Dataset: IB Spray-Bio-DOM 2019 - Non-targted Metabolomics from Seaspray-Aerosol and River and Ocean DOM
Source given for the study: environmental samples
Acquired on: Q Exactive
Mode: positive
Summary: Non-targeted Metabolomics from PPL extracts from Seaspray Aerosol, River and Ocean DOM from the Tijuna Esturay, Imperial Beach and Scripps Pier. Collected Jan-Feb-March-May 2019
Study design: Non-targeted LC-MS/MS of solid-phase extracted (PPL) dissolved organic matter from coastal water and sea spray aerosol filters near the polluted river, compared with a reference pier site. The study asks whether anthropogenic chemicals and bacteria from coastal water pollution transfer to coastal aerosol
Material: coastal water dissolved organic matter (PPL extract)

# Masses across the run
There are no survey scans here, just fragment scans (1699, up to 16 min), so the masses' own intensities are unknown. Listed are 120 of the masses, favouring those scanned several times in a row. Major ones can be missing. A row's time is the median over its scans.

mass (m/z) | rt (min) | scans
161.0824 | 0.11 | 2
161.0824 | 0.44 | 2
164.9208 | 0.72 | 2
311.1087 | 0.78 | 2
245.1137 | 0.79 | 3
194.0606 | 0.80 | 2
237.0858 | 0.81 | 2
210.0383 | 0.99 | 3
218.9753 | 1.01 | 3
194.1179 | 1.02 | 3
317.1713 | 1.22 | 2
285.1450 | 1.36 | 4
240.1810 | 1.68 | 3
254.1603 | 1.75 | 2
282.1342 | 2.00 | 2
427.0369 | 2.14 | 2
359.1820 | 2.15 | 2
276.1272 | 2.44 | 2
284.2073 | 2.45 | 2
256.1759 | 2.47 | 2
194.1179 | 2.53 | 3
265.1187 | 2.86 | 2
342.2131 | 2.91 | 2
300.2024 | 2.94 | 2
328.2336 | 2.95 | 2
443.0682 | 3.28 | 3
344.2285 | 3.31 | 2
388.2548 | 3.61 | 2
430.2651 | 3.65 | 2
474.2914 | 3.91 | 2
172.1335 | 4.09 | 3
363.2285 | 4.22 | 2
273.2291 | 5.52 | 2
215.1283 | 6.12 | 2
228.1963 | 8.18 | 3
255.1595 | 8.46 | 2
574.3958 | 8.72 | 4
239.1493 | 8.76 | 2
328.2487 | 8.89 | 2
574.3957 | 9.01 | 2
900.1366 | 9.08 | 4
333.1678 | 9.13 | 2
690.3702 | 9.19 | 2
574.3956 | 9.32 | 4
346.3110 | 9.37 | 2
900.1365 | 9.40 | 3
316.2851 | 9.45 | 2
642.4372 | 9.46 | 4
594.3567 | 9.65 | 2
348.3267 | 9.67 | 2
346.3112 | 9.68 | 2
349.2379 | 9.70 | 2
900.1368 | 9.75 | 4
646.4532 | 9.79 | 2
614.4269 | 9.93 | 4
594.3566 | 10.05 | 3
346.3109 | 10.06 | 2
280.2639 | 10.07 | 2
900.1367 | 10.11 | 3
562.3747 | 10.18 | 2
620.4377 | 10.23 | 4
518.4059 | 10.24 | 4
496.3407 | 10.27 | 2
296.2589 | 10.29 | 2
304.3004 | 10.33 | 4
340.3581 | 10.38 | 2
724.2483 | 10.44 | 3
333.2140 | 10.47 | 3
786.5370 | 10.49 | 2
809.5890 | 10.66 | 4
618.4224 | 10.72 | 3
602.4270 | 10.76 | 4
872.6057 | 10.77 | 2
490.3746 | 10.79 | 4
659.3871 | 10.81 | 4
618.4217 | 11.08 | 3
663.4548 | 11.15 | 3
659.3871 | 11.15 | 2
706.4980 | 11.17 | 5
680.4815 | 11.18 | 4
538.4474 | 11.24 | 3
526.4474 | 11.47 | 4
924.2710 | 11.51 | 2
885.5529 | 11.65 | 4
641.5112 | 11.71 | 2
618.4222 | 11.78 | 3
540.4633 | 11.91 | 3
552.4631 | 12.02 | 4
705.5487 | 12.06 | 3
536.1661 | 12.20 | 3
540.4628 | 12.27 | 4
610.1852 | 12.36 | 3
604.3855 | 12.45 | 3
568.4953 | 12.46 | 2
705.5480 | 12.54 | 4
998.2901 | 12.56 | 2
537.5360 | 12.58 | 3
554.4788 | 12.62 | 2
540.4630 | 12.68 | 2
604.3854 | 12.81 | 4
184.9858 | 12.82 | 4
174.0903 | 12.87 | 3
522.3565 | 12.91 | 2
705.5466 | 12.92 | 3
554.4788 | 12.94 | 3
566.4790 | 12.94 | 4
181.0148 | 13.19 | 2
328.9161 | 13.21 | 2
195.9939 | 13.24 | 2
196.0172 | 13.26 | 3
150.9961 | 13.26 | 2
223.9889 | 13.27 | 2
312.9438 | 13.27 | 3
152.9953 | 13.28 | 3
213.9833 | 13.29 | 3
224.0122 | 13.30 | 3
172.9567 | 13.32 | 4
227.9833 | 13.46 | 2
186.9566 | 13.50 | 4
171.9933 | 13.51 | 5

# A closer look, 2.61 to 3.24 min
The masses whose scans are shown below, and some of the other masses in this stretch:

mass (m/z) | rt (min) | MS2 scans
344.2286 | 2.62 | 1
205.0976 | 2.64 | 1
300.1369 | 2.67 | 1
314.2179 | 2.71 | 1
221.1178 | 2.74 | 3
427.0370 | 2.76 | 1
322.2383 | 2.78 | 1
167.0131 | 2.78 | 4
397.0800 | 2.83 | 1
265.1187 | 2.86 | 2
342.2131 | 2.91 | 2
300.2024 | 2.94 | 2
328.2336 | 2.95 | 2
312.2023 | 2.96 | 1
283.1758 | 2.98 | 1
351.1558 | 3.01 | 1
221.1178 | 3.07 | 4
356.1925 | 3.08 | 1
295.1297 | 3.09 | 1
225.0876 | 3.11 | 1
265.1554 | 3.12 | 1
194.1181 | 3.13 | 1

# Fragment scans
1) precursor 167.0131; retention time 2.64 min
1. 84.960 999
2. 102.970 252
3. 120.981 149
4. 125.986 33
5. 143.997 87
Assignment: Likely inorganic or metal-containing ion.

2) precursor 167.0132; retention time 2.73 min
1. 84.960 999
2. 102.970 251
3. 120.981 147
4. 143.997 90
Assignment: Likely inorganic or metal-containing ion.

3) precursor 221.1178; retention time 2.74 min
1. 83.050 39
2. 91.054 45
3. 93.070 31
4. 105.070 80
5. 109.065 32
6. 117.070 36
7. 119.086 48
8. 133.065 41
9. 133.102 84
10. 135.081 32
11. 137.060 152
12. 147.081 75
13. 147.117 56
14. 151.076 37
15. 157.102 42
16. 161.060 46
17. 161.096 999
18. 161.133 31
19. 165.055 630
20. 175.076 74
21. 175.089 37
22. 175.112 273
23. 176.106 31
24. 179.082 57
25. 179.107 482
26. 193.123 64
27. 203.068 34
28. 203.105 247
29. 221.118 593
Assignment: Likely formula C13H16O3 ([M+H]+, ion C13H17O3+).
Structure candidates for C13H16O3 [M+H]+, most likely first:
  CC(=O)C=CC12OC1(C)C=CC(=O)C2(C)C (0.15)
  7-tert-butyl-1-oxaspiro[4.5]deca-6,9-diene-2,8-dione, CC(C)(C)C1=CC2(C=CC1=O)CCC(=O)O2 (0.05)
  something else (0.80)

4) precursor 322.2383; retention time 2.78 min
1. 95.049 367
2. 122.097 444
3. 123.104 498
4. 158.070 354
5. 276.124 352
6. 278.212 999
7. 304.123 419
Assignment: Composition C19H32NO3+; not identified further.

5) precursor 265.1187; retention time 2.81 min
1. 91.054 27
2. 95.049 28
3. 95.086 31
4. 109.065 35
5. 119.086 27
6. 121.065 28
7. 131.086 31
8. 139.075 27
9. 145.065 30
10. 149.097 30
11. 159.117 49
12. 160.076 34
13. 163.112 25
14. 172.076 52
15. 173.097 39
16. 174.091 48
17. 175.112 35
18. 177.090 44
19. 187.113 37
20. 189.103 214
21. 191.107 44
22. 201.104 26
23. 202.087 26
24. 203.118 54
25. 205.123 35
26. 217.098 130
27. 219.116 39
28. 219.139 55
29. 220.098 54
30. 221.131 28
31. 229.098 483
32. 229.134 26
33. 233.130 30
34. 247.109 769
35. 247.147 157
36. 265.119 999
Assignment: Composition C13H17N2O4+; not identified further.

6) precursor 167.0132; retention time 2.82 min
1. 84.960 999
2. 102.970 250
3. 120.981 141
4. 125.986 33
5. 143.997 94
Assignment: Likely inorganic or metal-containing ion.

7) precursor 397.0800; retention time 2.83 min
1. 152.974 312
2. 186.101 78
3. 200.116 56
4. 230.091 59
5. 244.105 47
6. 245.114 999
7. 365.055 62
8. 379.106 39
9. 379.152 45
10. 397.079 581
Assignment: Tentative formulas, best first: C17H18ClN2O7+ 0.09.

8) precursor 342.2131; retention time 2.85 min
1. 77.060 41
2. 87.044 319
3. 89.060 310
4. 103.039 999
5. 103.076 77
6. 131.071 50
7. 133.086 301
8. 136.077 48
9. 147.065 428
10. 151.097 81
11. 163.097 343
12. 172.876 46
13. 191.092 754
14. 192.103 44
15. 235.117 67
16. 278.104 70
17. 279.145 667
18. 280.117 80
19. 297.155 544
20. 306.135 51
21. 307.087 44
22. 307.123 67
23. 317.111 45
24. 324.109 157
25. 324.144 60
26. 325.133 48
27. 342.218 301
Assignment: Precursor loses C2H7N to 297.155. Likely formula C14H28O8 ([M+NH4]+, ion C14H32NO8+).
Structure candidates for C14H28O8 [M+NH4]+, most likely first:
  CCOC(=O)COCCOCCOCCOCCOCCO (0.07)
  CCOC(COCCOCCOCCOCC(=O)O)OCC (in silico) (0.05)
  something else (0.88)

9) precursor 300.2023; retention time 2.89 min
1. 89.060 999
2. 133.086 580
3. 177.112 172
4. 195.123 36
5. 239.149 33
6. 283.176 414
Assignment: Precursor loses NH3 to 283.176. Likely Hexaethylene glycol, OCCOCCOCCOCCOCCOCCO (C12H26O7, [M+NH4]+).
Structure candidates for C12H26O7 [M+NH4]+, most likely first:
  Hexaethylene glycol, OCCOCCOCCOCCOCCOCCO (0.77)
  something else (0.23)

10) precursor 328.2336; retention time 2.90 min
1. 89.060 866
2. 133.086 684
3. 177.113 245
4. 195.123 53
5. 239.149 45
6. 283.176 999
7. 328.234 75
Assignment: Precursor loses C2H7N to 283.176. Tentatively CCOCCOCCOCCOCCOCCOCCO (C14H30O7, [M+NH4]+). Likely class: Organooxygen compounds.
Structure candidates for C14H30O7 [M+NH4]+, most likely first:
  CCOCCOCCOCCOCCOCCOCCO (0.63)
  something else (0.37)

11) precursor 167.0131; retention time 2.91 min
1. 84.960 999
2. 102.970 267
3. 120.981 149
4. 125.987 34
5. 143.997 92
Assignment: Likely inorganic or metal-containing ion.

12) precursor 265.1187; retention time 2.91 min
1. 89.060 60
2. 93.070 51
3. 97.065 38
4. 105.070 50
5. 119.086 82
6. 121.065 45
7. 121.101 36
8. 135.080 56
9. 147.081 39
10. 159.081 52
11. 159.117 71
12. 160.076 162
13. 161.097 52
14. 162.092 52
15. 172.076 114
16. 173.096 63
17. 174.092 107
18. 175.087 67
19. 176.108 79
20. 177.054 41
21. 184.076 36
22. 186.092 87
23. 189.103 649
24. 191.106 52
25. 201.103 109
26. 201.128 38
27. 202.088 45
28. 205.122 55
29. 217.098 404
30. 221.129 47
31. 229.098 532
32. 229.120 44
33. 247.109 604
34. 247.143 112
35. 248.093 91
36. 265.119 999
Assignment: Precursor loses NH3 to 248.093, H2O to 247.109, 2 H2O to 229.098, CH2O2 + H2O to 201.103. Likely formula C13H16N2O4 ([M+H]+, ion C13H17N2O4+).

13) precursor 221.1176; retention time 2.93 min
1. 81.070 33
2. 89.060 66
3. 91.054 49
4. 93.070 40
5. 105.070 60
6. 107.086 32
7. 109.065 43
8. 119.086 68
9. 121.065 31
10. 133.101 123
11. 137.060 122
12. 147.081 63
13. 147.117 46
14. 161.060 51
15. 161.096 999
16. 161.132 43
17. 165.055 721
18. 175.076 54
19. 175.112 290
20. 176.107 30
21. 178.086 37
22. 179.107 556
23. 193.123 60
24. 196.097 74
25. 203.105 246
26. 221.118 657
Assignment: Composition C13H17O3+; not identified further.

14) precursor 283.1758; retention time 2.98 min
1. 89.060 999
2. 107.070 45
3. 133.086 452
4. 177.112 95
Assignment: Formula C12H26O7, ion [M+H]+. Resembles Hexaethylene glycol (OCCOCCOCCOCCOCCOCCO) but not peak for peak; possibly an isomer.

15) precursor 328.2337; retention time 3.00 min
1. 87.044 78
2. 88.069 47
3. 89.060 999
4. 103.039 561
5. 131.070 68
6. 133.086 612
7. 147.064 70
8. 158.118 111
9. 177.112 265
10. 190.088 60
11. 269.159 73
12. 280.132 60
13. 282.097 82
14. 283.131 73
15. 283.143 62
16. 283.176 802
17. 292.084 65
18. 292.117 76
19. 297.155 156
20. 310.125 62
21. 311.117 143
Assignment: Precursor loses C2H7N to 283.176. Likely formula C14H30O7 ([M+NH4]+, ion C14H34NO7+).

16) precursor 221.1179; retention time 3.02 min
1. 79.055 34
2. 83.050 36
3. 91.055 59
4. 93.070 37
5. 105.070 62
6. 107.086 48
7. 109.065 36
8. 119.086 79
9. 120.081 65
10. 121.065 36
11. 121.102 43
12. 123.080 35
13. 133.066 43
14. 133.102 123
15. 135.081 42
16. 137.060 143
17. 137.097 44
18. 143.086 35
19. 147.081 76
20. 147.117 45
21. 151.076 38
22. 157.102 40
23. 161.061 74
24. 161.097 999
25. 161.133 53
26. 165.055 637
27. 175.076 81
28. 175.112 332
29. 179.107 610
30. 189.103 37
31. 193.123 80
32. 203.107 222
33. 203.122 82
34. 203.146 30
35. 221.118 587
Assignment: Composition C13H17O3+; not identified further.

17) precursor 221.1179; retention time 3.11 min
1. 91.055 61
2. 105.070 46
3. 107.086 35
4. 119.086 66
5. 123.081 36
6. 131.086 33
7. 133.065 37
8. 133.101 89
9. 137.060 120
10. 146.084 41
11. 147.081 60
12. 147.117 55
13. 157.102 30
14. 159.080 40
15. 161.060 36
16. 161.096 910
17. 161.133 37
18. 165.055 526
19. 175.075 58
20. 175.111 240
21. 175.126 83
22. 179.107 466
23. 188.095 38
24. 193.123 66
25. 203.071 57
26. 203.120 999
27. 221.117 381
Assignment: Precursor loses C2H2O to 179.107, C4H8 to 165.055, C2H4O2 to 161.096. Composition C13H17O3+; not identified further.

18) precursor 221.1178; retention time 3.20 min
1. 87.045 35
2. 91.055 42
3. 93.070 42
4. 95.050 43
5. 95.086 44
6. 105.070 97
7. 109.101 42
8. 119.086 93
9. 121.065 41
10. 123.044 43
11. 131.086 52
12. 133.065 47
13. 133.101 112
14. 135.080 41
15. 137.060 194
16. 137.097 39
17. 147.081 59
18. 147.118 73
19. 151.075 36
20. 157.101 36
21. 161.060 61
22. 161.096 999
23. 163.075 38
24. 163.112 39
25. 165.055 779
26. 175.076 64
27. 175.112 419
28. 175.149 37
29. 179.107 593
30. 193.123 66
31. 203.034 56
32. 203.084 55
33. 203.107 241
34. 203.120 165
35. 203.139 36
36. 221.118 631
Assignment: Likely formula C13H16O3 ([M+H]+, ion C13H17O3+).
Structure candidates for C13H16O3 [M+H]+, most likely first:
  CC(=O)C=CC12OC1(C)C=CC(=O)C2(C)C (0.15)
  7-tert-butyl-1-oxaspiro[4.5]deca-6,9-diene-2,8-dione, CC(C)(C)C1=CC2(C=CC1=O)CCC(=O)O2 (0.05)
  something else (0.80)

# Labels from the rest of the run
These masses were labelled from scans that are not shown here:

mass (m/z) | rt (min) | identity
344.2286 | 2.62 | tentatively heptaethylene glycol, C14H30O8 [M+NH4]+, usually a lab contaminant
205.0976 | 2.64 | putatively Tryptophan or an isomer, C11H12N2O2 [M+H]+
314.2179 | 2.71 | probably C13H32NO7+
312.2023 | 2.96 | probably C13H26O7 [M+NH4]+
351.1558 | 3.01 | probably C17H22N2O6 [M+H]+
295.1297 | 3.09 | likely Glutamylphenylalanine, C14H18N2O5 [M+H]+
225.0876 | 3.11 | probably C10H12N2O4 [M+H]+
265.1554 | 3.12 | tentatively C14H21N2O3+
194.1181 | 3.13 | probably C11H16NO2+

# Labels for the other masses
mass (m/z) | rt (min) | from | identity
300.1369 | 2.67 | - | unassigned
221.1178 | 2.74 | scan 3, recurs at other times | probably C13H16O3 [M+H]+ (perhaps background, or a peak's tail)
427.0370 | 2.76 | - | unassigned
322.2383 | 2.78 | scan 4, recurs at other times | C19H32NO3+ (perhaps background, or a peak's tail)
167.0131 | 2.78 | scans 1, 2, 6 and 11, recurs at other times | probably an inorganic or metal-containing ion (perhaps background, or a peak's tail)
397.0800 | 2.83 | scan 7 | unassigned
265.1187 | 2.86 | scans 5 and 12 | probably C13H16N2O4 [M+H]+
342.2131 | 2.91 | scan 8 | probably C14H28O8 [M+NH4]+, in a PEG-type series, so probably a contaminant
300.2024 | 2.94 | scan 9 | likely Hexaethylene glycol, C12H26O7 [M+NH4]+, usually a lab contaminant
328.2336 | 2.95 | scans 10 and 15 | tentatively CCOCCOCCOCCOCCOCCOCCO, C14H30O7 [M+NH4]+, usually a lab contaminant
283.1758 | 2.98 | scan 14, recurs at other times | tentatively Hexaethylene glycol or an isomer, C12H26O7 [M+H]+, usually a lab contaminant (perhaps background, or a peak's tail)
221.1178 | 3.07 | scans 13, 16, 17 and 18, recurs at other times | probably C13H16O3 [M+H]+ (perhaps background, or a peak's tail)
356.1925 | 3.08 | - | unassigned